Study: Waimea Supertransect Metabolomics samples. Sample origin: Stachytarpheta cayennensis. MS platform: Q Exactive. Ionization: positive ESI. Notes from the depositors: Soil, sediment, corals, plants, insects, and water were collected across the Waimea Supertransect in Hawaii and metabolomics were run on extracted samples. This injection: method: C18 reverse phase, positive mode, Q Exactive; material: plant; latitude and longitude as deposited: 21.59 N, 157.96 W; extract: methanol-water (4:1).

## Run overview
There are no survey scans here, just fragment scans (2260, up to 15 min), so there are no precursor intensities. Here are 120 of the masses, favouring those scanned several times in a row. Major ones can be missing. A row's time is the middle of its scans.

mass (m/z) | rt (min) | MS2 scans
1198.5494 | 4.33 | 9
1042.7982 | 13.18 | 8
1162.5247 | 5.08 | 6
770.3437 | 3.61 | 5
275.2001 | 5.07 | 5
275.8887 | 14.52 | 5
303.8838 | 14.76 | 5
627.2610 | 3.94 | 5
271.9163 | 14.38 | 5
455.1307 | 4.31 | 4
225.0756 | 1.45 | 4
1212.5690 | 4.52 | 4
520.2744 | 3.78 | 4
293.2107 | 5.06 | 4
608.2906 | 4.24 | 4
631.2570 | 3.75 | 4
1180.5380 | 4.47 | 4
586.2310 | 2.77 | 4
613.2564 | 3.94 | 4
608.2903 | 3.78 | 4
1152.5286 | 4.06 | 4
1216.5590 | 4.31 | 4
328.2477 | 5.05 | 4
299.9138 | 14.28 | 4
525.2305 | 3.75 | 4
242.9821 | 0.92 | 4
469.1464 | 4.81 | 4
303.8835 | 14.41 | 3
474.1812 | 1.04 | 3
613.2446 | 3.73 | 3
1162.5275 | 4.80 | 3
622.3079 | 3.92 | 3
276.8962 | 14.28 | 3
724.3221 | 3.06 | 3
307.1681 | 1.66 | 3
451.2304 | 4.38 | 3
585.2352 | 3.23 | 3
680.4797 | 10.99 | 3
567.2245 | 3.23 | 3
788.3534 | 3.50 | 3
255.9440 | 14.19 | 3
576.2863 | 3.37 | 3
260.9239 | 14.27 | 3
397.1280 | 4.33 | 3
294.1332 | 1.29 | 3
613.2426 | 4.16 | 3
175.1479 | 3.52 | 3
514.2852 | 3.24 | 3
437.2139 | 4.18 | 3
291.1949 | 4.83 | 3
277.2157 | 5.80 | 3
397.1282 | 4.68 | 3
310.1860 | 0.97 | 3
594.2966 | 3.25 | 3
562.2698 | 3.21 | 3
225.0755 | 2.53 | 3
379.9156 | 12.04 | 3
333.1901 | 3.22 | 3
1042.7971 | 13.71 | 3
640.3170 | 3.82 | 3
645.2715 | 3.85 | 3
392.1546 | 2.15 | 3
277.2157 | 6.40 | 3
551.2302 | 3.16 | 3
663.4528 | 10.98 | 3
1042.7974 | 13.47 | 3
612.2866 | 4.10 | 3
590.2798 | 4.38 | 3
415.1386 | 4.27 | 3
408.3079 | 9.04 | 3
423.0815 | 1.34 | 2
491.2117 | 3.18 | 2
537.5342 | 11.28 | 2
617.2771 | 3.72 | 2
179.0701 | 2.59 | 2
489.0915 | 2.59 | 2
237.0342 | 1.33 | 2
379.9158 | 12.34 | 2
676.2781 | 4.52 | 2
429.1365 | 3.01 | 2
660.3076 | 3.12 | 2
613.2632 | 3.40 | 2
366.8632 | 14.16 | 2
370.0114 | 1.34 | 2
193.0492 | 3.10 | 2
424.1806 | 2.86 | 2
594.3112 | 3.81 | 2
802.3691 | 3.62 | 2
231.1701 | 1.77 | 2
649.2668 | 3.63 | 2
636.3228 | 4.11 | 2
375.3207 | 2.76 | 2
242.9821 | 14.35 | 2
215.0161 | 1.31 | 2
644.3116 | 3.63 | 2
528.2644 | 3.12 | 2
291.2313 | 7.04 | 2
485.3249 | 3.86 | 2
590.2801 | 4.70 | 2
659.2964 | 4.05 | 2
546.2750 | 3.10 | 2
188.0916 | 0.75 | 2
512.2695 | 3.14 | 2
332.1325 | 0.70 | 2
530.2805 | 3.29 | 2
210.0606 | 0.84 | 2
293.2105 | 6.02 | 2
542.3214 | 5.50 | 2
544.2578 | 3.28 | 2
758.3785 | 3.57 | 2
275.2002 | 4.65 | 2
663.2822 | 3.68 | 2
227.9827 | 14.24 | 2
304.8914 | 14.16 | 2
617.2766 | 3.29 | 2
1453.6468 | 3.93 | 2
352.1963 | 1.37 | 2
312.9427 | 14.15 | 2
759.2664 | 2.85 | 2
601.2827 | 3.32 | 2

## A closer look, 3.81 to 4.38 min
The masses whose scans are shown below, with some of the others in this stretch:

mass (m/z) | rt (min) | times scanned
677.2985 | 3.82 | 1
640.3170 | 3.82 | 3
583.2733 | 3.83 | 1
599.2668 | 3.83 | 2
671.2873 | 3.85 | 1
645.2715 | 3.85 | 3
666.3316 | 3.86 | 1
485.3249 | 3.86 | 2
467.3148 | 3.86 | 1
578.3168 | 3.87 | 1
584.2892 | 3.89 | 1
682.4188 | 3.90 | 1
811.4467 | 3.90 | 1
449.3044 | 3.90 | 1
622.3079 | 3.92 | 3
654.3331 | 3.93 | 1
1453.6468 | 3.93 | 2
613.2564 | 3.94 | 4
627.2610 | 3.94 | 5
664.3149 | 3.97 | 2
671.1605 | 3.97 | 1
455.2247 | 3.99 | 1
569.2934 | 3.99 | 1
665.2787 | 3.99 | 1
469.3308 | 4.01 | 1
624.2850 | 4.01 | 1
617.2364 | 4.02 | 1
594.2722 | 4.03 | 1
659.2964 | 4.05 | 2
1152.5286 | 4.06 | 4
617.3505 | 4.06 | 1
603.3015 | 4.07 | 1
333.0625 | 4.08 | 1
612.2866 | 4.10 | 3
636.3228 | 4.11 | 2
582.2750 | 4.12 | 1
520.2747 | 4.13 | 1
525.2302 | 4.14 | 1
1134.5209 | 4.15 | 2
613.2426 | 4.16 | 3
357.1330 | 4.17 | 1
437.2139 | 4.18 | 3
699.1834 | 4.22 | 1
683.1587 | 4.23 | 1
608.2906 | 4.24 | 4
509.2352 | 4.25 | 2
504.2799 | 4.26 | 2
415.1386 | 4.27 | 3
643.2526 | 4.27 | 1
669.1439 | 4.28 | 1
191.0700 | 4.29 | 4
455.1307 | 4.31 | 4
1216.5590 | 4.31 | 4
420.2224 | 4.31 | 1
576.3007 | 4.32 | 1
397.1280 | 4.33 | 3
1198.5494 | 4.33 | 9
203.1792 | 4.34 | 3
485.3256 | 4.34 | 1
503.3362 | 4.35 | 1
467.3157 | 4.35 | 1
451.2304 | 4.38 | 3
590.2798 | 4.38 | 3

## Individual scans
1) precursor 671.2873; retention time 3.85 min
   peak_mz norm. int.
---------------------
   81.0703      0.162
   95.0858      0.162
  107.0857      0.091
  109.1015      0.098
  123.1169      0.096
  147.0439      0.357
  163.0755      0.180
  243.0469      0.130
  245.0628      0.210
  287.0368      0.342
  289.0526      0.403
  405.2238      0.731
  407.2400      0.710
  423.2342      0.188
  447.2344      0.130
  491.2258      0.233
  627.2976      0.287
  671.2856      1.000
Ion C30H48NaO15+, likely [M+Na]+ of C30H48O15; structure open. Estimated probability 0.97.
Assigned peaks:
671.2856 precursor
627.2976 C29H48NaO13+ loss of CO2
491.2258 C24H36NaO9+
447.2344 C23H36NaO7+
423.2342 C21H36NaO7+
407.2400 C21H36NaO6+
405.2238 C21H34NaO6+
289.0526 C9H14NaO9+
287.0368 C9H12NaO9+
245.0628 C8H14NaO7+
243.0469 C8H12NaO7+
163.0755 C10H11O2+
147.0439 C9H7O2+
123.1169 C9H15+
109.1015 C8H13+
107.0857 C8H11+
95.0858 C7H11+
81.0703 C6H9+

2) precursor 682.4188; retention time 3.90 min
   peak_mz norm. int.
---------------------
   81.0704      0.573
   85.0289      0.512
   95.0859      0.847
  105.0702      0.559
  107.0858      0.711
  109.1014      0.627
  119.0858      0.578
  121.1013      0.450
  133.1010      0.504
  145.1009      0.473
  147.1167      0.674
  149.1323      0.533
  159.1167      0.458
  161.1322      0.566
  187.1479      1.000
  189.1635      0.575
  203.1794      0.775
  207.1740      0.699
Small ions: 161.1322 C12H17+, 159.1167 C12H15+, 149.1323 C11H17+, 147.1167 C11H15+, 145.1009 C11H13+, 133.1010 C10H13+, 121.1013 C9H13+, 119.0858 C9H11+, 109.1014 C8H13+, 107.0858 C8H11+, 105.0702 C8H9+, 95.0859 C7H11+, 85.0289 C4H5O2+, 81.0704 C6H9+.

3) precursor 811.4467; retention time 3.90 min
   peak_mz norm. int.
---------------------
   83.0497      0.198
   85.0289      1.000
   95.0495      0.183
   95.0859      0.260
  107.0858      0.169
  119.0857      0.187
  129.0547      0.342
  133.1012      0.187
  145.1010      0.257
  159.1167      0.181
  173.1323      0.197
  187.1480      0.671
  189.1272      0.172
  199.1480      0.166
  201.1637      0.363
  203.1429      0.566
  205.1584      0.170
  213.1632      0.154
Ion C42H67O15+, likely [M+H]+ of C42H66O15; structure open. Estimated probability 0.89. Class: Prenol lipids.
Assigned peaks:
213.1632 C16H21+
205.1584 C14H21O+
203.1429 C14H19O+
201.1637 C15H21+
199.1480 C15H19+
189.1272 C13H17O+
187.1480 C14H19+
173.1323 C13H17+
159.1167 C12H15+
145.1010 C11H13+
133.1012 C10H13+
129.0547 C6H9O3+
119.0857 C9H11+
107.0858 C8H11+
95.0859 C7H11+
95.0495 C6H7O+
85.0289 C4H5O2+
83.0497 C5H7O+

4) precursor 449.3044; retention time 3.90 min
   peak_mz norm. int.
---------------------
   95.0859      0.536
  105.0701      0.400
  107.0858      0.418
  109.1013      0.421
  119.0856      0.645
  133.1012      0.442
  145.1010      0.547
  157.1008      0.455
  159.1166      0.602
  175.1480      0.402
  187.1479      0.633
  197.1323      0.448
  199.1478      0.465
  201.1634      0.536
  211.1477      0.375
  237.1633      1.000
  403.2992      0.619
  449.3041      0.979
Level 3: related to the [M+H-2H2O]+ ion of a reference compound, CC(C)=CC1CC(C2CCC3(C)C4=CCC5C(C)(C)C(O)CCC5(C)C4CC(C=O)=C23)C(O)O1, with +O (+15.9949 Da). (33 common, 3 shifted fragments) Ion formula C30H41O3+. Treat the relationship as a lead only.
Assigned peaks:
449.3041 precursor
403.2992 C29H39O+ loss of CH2O2
237.1633 C18H21+
211.1477 C16H19+
201.1634 C15H21+
197.1323 C15H17+
187.1479 C14H19+
159.1166 C12H15+
157.1008 C12H13+
145.1010 C11H13+
133.1012 C10H13+
119.0856 C9H11+
109.1013 C8H13+
107.0858 C8H11+
105.0701 C8H9+
95.0859 C7H11+

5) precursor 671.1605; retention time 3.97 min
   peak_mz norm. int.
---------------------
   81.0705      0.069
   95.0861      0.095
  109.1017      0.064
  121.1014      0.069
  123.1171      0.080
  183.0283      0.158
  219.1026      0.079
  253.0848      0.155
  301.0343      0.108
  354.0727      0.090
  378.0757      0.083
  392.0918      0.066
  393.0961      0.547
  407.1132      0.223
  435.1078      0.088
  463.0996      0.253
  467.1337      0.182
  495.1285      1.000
Ion C32H31O16+, likely [M+H]+ of C32H30O16; structure open. Estimated probability 0.79.
Assigned peaks:
495.1285 C26H23O10+
467.1337 C25H23O9+
435.1078 C24H19O8+
407.1132 C23H19O7+
393.0961 C22H17O7+
301.0343 C15H9O7+
219.1026 C13H15O3+
183.0283 C8H7O5+
123.1171 C9H15+
121.1014 C9H13+
109.1017 C8H13+
95.0861 C7H11+
81.0705 C6H9+

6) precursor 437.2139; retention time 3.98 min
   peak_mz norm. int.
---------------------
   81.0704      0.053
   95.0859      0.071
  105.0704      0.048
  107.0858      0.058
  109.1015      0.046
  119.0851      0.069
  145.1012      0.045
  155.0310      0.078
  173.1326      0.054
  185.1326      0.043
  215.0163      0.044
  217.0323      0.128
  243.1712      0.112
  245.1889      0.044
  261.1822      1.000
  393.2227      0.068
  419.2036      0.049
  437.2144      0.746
Ion C21H34NaO8+, likely [M+Na]+ of C21H34O8; structure open. Estimated probability 0.94.
Assigned peaks:
437.2144 precursor
419.2036 C21H32NaO7+ loss of H2O
261.1822 C15H26NaO2+
243.1712 C15H24NaO+
217.0323 C6H10NaO7+
215.0163 C6H8NaO7+
185.1326 C14H17+
173.1326 C13H17+
155.0310 C5H8NaO4+
145.1012 C11H13+
119.0851 C9H11+
109.1015 C8H13+
107.0858 C8H11+
105.0704 C8H9+
95.0859 C7H11+
81.0704 C6H9+

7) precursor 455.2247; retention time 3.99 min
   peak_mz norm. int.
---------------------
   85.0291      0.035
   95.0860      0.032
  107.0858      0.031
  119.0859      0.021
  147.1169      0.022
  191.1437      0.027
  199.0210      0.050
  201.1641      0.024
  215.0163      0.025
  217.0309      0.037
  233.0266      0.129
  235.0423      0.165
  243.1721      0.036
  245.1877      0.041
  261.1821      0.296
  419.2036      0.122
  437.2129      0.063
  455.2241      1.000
Ion C21H36NaO9+, likely [M+Na]+ of C21H36O9; structure open. Estimated probability 0.94.
Assigned peaks:
455.2241 precursor
261.1821 C15H26NaO2+
245.1877 C15H26NaO+
243.1721 C15H24NaO+
235.0423 C6H12NaO8+
233.0266 C6H10NaO8+
215.0163 C6H8NaO7+
201.1641 C15H21+
199.0210 C6H8NaO6+
191.1437 C13H19O+
147.1169 C11H15+
119.0859 C9H11+
107.0858 C8H11+
95.0860 C7H11+
85.0291 C4H5O2+

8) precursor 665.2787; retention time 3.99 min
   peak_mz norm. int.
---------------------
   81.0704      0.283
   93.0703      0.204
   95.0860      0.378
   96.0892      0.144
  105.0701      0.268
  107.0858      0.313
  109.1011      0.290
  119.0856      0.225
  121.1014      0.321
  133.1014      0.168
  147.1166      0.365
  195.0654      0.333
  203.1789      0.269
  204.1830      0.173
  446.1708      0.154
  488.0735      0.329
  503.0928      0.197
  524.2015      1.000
Small ions: 147.1166 C11H15+, 133.1014 C10H13+, 121.1014 C9H13+, 119.0856 C9H11+, 109.1011 C8H13+, 107.0858 C8H11+, 105.0701 C8H9+, 95.0860 C7H11+, 93.0703 C7H9+, 81.0704 C6H9+.

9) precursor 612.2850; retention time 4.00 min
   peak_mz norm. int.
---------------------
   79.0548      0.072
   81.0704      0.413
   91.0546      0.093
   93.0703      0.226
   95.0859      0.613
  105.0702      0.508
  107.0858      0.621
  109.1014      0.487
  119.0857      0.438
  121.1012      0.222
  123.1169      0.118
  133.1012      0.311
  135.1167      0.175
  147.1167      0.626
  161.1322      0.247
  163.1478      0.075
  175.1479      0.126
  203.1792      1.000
Level 4: C26H46NO15+.
Assigned peaks:
203.1792 C15H23+
175.1479 C13H19+
163.1478 C12H19+
161.1322 C12H17+
147.1167 C11H15+
135.1167 C10H15+
133.1012 C10H13+
123.1169 C9H15+
121.1012 C9H13+
119.0857 C9H11+
109.1014 C8H13+
107.0858 C8H11+
105.0702 C8H9+
95.0859 C7H11+
93.0703 C7H9+
91.0546 C7H7+
81.0704 C6H9+
79.0548 C6H7+

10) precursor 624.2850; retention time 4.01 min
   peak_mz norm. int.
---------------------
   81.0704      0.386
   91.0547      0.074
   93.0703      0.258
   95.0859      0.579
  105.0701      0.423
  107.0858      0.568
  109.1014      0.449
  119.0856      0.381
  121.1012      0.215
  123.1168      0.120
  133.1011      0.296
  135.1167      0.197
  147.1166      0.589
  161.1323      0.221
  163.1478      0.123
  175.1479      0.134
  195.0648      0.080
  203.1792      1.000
Ion C27H46NO15+, likely [M+NH4]+ of C27H42O15; structure open. Estimated probability 0.78.
Assigned peaks:
203.1792 C15H23+
195.0648 C10H11O4+
175.1479 C13H19+
163.1478 C12H19+
161.1323 C12H17+
147.1166 C11H15+
135.1167 C10H15+
133.1011 C10H13+
123.1168 C9H15+
121.1012 C9H13+
119.0856 C9H11+
109.1014 C8H13+
107.0858 C8H11+
105.0701 C8H9+
95.0859 C7H11+
93.0703 C7H9+
91.0547 C7H7+
81.0704 C6H9+

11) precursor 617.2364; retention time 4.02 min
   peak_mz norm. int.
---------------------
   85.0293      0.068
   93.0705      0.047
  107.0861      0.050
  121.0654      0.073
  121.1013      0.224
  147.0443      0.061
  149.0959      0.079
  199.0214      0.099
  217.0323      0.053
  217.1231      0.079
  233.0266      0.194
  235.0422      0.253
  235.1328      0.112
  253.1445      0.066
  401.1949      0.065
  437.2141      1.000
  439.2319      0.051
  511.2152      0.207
Small ions: 149.0959 C10H13O+, 121.1013 C9H13+, 121.0654 C8H9O+, 107.0861 C8H11+.

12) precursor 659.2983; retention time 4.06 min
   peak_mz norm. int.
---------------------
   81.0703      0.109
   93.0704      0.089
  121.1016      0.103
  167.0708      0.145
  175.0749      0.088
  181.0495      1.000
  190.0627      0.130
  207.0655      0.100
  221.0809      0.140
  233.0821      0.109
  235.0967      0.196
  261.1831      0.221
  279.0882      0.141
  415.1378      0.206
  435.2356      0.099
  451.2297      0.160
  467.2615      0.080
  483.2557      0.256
Small ions: 167.0708 C9H11O3+, 121.1016 C9H13+, 93.0704 C7H9+, 81.0703 C6H9+.

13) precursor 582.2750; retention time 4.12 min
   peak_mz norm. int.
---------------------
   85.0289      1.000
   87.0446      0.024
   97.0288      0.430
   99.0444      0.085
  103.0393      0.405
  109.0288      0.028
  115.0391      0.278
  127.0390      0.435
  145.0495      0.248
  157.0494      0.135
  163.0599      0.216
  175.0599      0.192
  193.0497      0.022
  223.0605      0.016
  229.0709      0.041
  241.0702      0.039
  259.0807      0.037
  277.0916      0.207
Ion C25H44NO14+, likely [M+NH4]+ of C25H40O14; structure open. Estimated probability 0.98.
Assigned peaks:
277.0916 C11H17O8+
229.0709 C10H13O6+
175.0599 C7H11O5+
163.0599 C6H11O5+
157.0494 C7H9O4+
145.0495 C6H9O4+
127.0390 C6H7O3+
115.0391 C5H7O3+
103.0393 C4H7O3+
99.0444 C5H7O2+
97.0288 C5H5O2+
85.0289 C4H5O2+

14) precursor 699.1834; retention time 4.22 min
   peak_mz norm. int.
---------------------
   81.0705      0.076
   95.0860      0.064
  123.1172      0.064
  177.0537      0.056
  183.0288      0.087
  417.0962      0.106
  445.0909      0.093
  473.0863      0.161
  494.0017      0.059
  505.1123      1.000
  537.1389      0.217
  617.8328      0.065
Small ions: 123.1172 C9H15+, 95.0860 C7H11+, 81.0705 C6H9+.

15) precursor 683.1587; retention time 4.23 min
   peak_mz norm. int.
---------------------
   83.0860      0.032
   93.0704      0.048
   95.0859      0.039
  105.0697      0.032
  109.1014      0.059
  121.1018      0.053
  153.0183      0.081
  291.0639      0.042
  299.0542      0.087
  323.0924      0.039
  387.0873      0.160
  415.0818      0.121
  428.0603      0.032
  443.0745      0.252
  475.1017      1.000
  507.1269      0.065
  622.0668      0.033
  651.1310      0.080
Tentative formulas, best first: C31H32NaO16+, score 0.25. Small ions: 121.1018 C9H13+, 109.1014 C8H13+.

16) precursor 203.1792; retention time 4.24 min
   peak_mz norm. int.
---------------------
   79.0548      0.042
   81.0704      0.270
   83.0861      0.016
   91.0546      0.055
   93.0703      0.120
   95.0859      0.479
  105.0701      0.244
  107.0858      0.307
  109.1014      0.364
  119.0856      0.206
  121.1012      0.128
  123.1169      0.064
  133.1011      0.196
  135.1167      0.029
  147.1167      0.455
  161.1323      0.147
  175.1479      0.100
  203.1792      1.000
Composition C15H23+; not identified further. Estimated probability 1.00.
Assigned peaks:
203.1792 precursor
175.1479 C13H19+ loss of C2H4
161.1323 C12H17+ loss of C3H6
147.1167 C11H15+ loss of C4H8
135.1167 C10H15+ loss of C5H8
133.1011 C10H13+ loss of C5H10
123.1169 C9H15+ loss of C6H8
121.1012 C9H13+ loss of C6H10
119.0856 C9H11+ loss of C6H12
109.1014 C8H13+ loss of C7H10
107.0858 C8H11+ loss of C7H12
105.0701 C8H9+ loss of C7H14
95.0859 C7H11+
93.0703 C7H9+
91.0546 C7H7+
81.0704 C6H9+
79.0548 C6H7+

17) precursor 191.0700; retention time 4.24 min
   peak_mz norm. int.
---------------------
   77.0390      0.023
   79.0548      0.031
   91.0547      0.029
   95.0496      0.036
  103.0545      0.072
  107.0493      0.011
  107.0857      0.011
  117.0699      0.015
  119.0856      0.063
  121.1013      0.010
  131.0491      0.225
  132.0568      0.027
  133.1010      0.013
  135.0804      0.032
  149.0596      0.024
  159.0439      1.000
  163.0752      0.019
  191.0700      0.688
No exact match. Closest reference: Sinapyl alcohol, COc1cc(C=CCO)cc(OC)c1O ([M+H-H2O]+ 193.0859), shifted by -2.0157 (-H2). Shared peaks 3, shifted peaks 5. Ion formula C11H11O3+. The formula is firmer than the structure.
Assigned peaks:
191.0700 precursor
163.0752 C10H11O2+ loss of CO
159.0439 C10H7O2+ loss of CH4O
149.0596 C9H9O2+ loss of C2H2O
135.0804 C9H11O+ loss of C2O2
131.0491 C9H7O+ loss of C2H4O2
119.0856 C9H11+ loss of C2O3
117.0699 C9H9+ loss of C2H2O3
107.0857 C8H11+ loss of C3O3
107.0493 C7H7O+ loss of C4H4O2
103.0545 C8H7+ loss of C3H4O3
95.0496 C6H7O+ loss of C5H4O2
91.0547 C7H7+
79.0548 C6H7+
77.0390 C6H5+

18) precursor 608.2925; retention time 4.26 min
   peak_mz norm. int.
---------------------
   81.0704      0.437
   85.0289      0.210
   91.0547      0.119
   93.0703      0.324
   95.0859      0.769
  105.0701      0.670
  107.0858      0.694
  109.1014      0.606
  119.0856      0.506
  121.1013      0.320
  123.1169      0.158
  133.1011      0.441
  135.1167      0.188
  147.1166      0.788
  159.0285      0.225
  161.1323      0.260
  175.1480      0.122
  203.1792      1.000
Ion C27H46NO14+, likely [M+NH4]+ of C27H42O14; structure open. Estimated probability 0.98.
Assigned peaks:
203.1792 C15H23+
175.1480 C13H19+
161.1323 C12H17+
159.0285 C6H7O5+
147.1166 C11H15+
135.1167 C10H15+
133.1011 C10H13+
123.1169 C9H15+
121.1013 C9H13+
119.0856 C9H11+
109.1014 C8H13+
107.0858 C8H11+
105.0701 C8H9+
95.0859 C7H11+
93.0703 C7H9+
91.0547 C7H7+
85.0289 C4H5O2+
81.0704 C6H9+

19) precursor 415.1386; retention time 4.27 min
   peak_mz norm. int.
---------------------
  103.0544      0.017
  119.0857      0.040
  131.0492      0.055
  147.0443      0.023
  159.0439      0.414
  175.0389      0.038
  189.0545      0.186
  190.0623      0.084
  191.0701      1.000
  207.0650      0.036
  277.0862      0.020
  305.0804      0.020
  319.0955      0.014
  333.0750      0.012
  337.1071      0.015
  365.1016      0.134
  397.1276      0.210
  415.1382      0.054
Composition C22H23O8+; not identified further. Estimated probability 1.00.
Assigned peaks:
415.1382 precursor
397.1276 C22H21O7+ loss of H2O
365.1016 C21H17O6+
191.0701 C11H11O3+
189.0545 C11H9O3+
159.0439 C10H7O2+
131.0492 C9H7O+
119.0857 C9H11+

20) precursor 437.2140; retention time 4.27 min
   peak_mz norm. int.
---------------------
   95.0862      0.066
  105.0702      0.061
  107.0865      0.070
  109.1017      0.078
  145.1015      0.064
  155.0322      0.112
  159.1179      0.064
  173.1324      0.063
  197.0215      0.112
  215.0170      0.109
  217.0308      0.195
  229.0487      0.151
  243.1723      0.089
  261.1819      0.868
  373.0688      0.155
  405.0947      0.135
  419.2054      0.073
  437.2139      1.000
Ion C21H34NaO8+, likely [M+Na]+ of C21H34O8; structure open. Estimated probability 0.94.
Assigned peaks:
437.2139 precursor
419.2054 C21H32NaO7+ loss of H2O
261.1819 C15H26NaO2+
243.1723 C15H24NaO+
215.0170 C6H8NaO7+
173.1324 C13H17+
159.1179 C12H15+
155.0322 C5H8NaO4+
145.1015 C11H13+
109.1017 C8H13+
107.0865 C8H11+
105.0702 C8H9+
95.0862 C7H11+

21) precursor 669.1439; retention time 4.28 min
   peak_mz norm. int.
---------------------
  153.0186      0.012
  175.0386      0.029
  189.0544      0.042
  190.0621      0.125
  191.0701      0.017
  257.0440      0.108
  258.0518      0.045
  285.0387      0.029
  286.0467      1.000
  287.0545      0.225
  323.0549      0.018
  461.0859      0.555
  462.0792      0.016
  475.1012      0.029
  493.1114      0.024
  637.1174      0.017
Ion C32H29O16+; neutral C32H28O16, RDBE 19; structure open.
Assigned peaks:
461.0859 C25H17O9+
287.0545 C15H11O6+
286.0467 C15H10O6+•
257.0440 C14H9O5+
190.0621 C11H10O3+•
189.0544 C11H9O3+

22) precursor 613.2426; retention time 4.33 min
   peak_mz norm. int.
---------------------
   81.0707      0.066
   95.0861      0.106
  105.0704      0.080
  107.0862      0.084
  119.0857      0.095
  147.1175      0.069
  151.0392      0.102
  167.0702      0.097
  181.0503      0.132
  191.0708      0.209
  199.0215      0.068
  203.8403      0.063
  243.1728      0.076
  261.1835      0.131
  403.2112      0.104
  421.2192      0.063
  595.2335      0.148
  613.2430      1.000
Best formula C29H33FN6O8 as [M+H]+; not identified further.
Assigned peaks:
613.2430 precursor
595.2335 C29H32FN6O7+ loss of H2O
261.1835 C10H22FN6O+
243.1728 C10H20FN6+
167.0702 C9H11O3+
151.0392 C8H7O3+
119.0857 C9H11+
95.0861 C7H11+
81.0707 C6H9+

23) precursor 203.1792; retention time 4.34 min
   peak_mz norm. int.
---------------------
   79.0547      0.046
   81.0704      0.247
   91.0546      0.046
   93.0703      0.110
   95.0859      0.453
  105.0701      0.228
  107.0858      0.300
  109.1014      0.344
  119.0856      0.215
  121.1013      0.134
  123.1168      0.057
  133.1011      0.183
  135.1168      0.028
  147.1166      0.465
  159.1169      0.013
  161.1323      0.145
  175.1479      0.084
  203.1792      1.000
Composition C15H23+; not identified further. Estimated probability 1.00.
Assigned peaks:
203.1792 precursor
175.1479 C13H19+ loss of C2H4
161.1323 C12H17+ loss of C3H6
147.1166 C11H15+ loss of C4H8
135.1168 C10H15+ loss of C5H8
133.1011 C10H13+ loss of C5H10
123.1168 C9H15+ loss of C6H8
121.1013 C9H13+ loss of C6H10
119.0856 C9H11+ loss of C6H12
109.1014 C8H13+ loss of C7H10
107.0858 C8H11+ loss of C7H12
105.0701 C8H9+ loss of C7H14
95.0859 C7H11+
93.0703 C7H9+
91.0546 C7H7+
81.0704 C6H9+
79.0547 C6H7+

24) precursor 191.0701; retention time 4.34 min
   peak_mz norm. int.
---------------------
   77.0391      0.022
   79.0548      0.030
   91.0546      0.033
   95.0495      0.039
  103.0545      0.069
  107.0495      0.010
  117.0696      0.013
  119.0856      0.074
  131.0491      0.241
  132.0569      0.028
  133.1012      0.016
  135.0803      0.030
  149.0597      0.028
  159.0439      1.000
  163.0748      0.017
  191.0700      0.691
Level 3: related to the [M+H-H2O]+ ion of Sinapyl alcohol, COc1cc(C=CCO)cc(OC)c1O, with -H2 (-2.0157 Da). (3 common, 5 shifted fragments) Ion formula C11H11O3+. Treat the relationship as a lead only.
Assigned peaks:
191.0700 precursor
163.0748 C10H11O2+ loss of CO
159.0439 C10H7O2+ loss of CH4O
149.0597 C9H9O2+ loss of C2H2O
135.0803 C9H11O+ loss of C2O2
131.0491 C9H7O+ loss of C2H4O2
119.0856 C9H11+ loss of C2O3
117.0696 C9H9+ loss of C2H2O3
107.0495 C7H7O+ loss of C4H4O2
103.0545 C8H7+ loss of C3H4O3
95.0495 C6H7O+ loss of C5H4O2
91.0546 C7H7+
79.0548 C6H7+
77.0391 C6H5+

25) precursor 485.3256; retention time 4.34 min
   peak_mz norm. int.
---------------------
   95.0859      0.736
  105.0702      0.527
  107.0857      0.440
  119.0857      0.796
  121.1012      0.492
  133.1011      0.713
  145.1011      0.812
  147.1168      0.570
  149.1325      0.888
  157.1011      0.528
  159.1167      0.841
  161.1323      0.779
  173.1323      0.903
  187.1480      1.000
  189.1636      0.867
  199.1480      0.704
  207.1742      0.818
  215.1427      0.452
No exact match. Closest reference: Machaerogenin, CC1(CO)CC2C3=CCC4C5(C)CCC(O)C(C)(C)C5CCC4(C)C3(C)CCC23CC1OC3=O ([M+H]+ 471.3469), shifted by +13.9793 (+O -H2). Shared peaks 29, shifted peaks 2. Formula C30H44O5, [M+H]+. The formula is firmer than the structure.
Assigned peaks:
215.1427 C15H19O+
199.1480 C15H19+
189.1636 C14H21+
187.1480 C14H19+
173.1323 C13H17+
161.1323 C12H17+
159.1167 C12H15+
157.1011 C12H13+
149.1325 C11H17+
147.1168 C11H15+
145.1011 C11H13+
133.1011 C10H13+
121.1012 C9H13+
119.0857 C9H11+
107.0857 C8H11+
105.0702 C8H9+
95.0859 C7H11+

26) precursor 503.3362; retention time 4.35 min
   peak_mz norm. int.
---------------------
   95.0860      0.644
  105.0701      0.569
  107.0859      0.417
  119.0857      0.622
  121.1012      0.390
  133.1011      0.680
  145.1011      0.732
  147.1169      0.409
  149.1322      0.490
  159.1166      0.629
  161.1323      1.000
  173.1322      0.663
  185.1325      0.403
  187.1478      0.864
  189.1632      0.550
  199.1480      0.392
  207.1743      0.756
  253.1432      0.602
Composition C30H47O6+; not identified further. Estimated probability 1.00. Class: Prenol lipids.
Assigned peaks:
253.1432 C14H21O4+
207.1743 C14H23O+
199.1480 C15H19+
189.1632 C14H21+
187.1478 C14H19+
185.1325 C14H17+
173.1322 C13H17+
161.1323 C12H17+
159.1166 C12H15+
149.1322 C11H17+
147.1169 C11H15+
145.1011 C11H13+
133.1011 C10H13+
121.1012 C9H13+
119.0857 C9H11+
107.0859 C8H11+
105.0701 C8H9+
95.0860 C7H11+

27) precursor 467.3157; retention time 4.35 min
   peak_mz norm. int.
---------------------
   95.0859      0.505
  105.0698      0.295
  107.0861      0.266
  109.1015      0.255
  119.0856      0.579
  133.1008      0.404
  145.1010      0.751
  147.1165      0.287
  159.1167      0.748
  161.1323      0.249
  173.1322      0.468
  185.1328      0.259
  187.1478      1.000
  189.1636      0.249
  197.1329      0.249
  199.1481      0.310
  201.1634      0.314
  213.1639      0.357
Elutes with scan 25, and the two masses fit one molecule, C30H44O5, as [M+H]+ there and [M+H-H2O]+ here. So this ion is probably C30H43O4+.
Assigned peaks:
213.1639 C16H21+
201.1634 C15H21+
199.1481 C15H19+
197.1329 C15H17+
189.1636 C14H21+
187.1478 C14H19+
185.1328 C14H17+
173.1322 C13H17+
161.1323 C12H17+
159.1167 C12H15+
147.1165 C11H15+
145.1010 C11H13+
133.1008 C10H13+
119.0856 C9H11+
109.1015 C8H13+
107.0861 C8H11+
105.0698 C8H9+
95.0859 C7H11+

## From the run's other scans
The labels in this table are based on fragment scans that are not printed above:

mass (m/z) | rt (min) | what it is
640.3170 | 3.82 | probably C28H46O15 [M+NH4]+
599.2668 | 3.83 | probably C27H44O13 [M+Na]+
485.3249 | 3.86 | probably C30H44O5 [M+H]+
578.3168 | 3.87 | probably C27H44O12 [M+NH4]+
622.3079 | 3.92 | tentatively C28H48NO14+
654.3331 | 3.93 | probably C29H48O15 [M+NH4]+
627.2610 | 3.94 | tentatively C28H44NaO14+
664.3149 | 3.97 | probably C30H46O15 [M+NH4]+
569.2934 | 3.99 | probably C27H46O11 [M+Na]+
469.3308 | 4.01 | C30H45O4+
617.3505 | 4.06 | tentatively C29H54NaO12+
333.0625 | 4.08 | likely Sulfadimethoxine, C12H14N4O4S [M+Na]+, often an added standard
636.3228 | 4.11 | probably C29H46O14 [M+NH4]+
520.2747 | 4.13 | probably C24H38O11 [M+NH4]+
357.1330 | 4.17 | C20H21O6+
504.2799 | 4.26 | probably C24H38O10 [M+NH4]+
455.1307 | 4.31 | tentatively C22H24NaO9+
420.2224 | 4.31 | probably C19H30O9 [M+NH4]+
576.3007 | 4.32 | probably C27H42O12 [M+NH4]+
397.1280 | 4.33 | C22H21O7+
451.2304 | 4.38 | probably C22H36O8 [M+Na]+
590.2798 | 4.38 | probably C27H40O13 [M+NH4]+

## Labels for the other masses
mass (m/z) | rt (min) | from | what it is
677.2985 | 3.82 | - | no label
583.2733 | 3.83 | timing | probably [M+Na]+ of the molecule that gives 578.3168 (C27H44O12)
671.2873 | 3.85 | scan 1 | probably C30H48O15 [M+Na]+
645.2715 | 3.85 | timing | probably [M+Na]+ of the molecule that gives 640.3170 (C28H46O15)
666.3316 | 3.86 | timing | probably [M+NH4]+ of the molecule that gives 671.2873 (C30H48O15)
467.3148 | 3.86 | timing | probably [M+H-H2O]+ of the molecule that gives 485.3249 (C30H44O5)
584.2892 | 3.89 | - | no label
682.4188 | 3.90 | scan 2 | no label
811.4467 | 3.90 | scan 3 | probably C42H66O15 [M+H]+
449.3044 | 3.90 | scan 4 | C30H41O3+
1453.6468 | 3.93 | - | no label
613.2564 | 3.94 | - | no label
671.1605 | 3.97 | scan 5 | probably C32H30O16 [M+H]+
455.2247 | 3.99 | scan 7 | probably C21H36O9 [M+Na]+
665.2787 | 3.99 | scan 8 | no label
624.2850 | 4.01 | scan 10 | probably C27H42O15 [M+NH4]+
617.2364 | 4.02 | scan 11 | no label
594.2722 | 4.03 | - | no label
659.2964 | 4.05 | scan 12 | no label
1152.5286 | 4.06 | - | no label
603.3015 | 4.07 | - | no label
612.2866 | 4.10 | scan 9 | C26H46NO15+
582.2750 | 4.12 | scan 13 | probably C25H40O14 [M+NH4]+
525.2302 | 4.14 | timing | probably [M+Na]+ of the molecule that gives 520.2747 (C24H38O11)
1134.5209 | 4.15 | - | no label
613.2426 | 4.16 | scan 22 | probably C29H33FN6O8 [M+H]+
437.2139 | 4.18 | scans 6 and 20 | probably C21H34O8 [M+Na]+
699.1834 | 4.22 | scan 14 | no label
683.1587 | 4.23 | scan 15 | no label
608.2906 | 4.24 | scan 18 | probably C27H42O14 [M+NH4]+
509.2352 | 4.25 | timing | probably [M+Na]+ of the molecule that gives 504.2799 (C24H38O10)
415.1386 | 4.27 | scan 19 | C22H23O8+
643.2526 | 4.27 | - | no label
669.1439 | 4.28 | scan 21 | C32H29O16+
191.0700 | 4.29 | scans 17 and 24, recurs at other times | C11H11O3+ (perhaps background, or a peak's tail)
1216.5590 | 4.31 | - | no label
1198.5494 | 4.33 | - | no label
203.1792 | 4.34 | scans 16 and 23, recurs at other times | C15H23+ (perhaps background, or a peak's tail)
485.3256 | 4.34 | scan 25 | probably C30H44O5 [M+H]+
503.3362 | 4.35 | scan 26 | C30H47O6+
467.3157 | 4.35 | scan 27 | C30H43O4+

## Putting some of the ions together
- At 3.82 min, 2 masses probably come from one molecule, C28H46O15: 640.3170 [M+NH4]+ and 645.2715 [M+Na]+.
- At 3.85 min, 2 masses probably come from one molecule, C30H48O15: 671.2873 [M+Na]+ and 666.3316 [M+NH4]+.
- At 3.86 min, 2 masses probably come from one molecule, C30H44O5: 485.3249 [M+H]+ and 467.3148 [M+H-H2O]+.
- At 3.87 min, 2 masses probably come from one molecule, C27H44O12: 578.3168 [M+NH4]+ and 583.2733 [M+Na]+.
- At 4.13 min, 2 masses probably come from one molecule, C24H38O11: 520.2747 [M+NH4]+ and 525.2302 [M+Na]+.
- At 4.26 min, 2 masses probably come from one molecule, C24H38O10: 504.2799 [M+NH4]+ and 509.2352 [M+Na]+.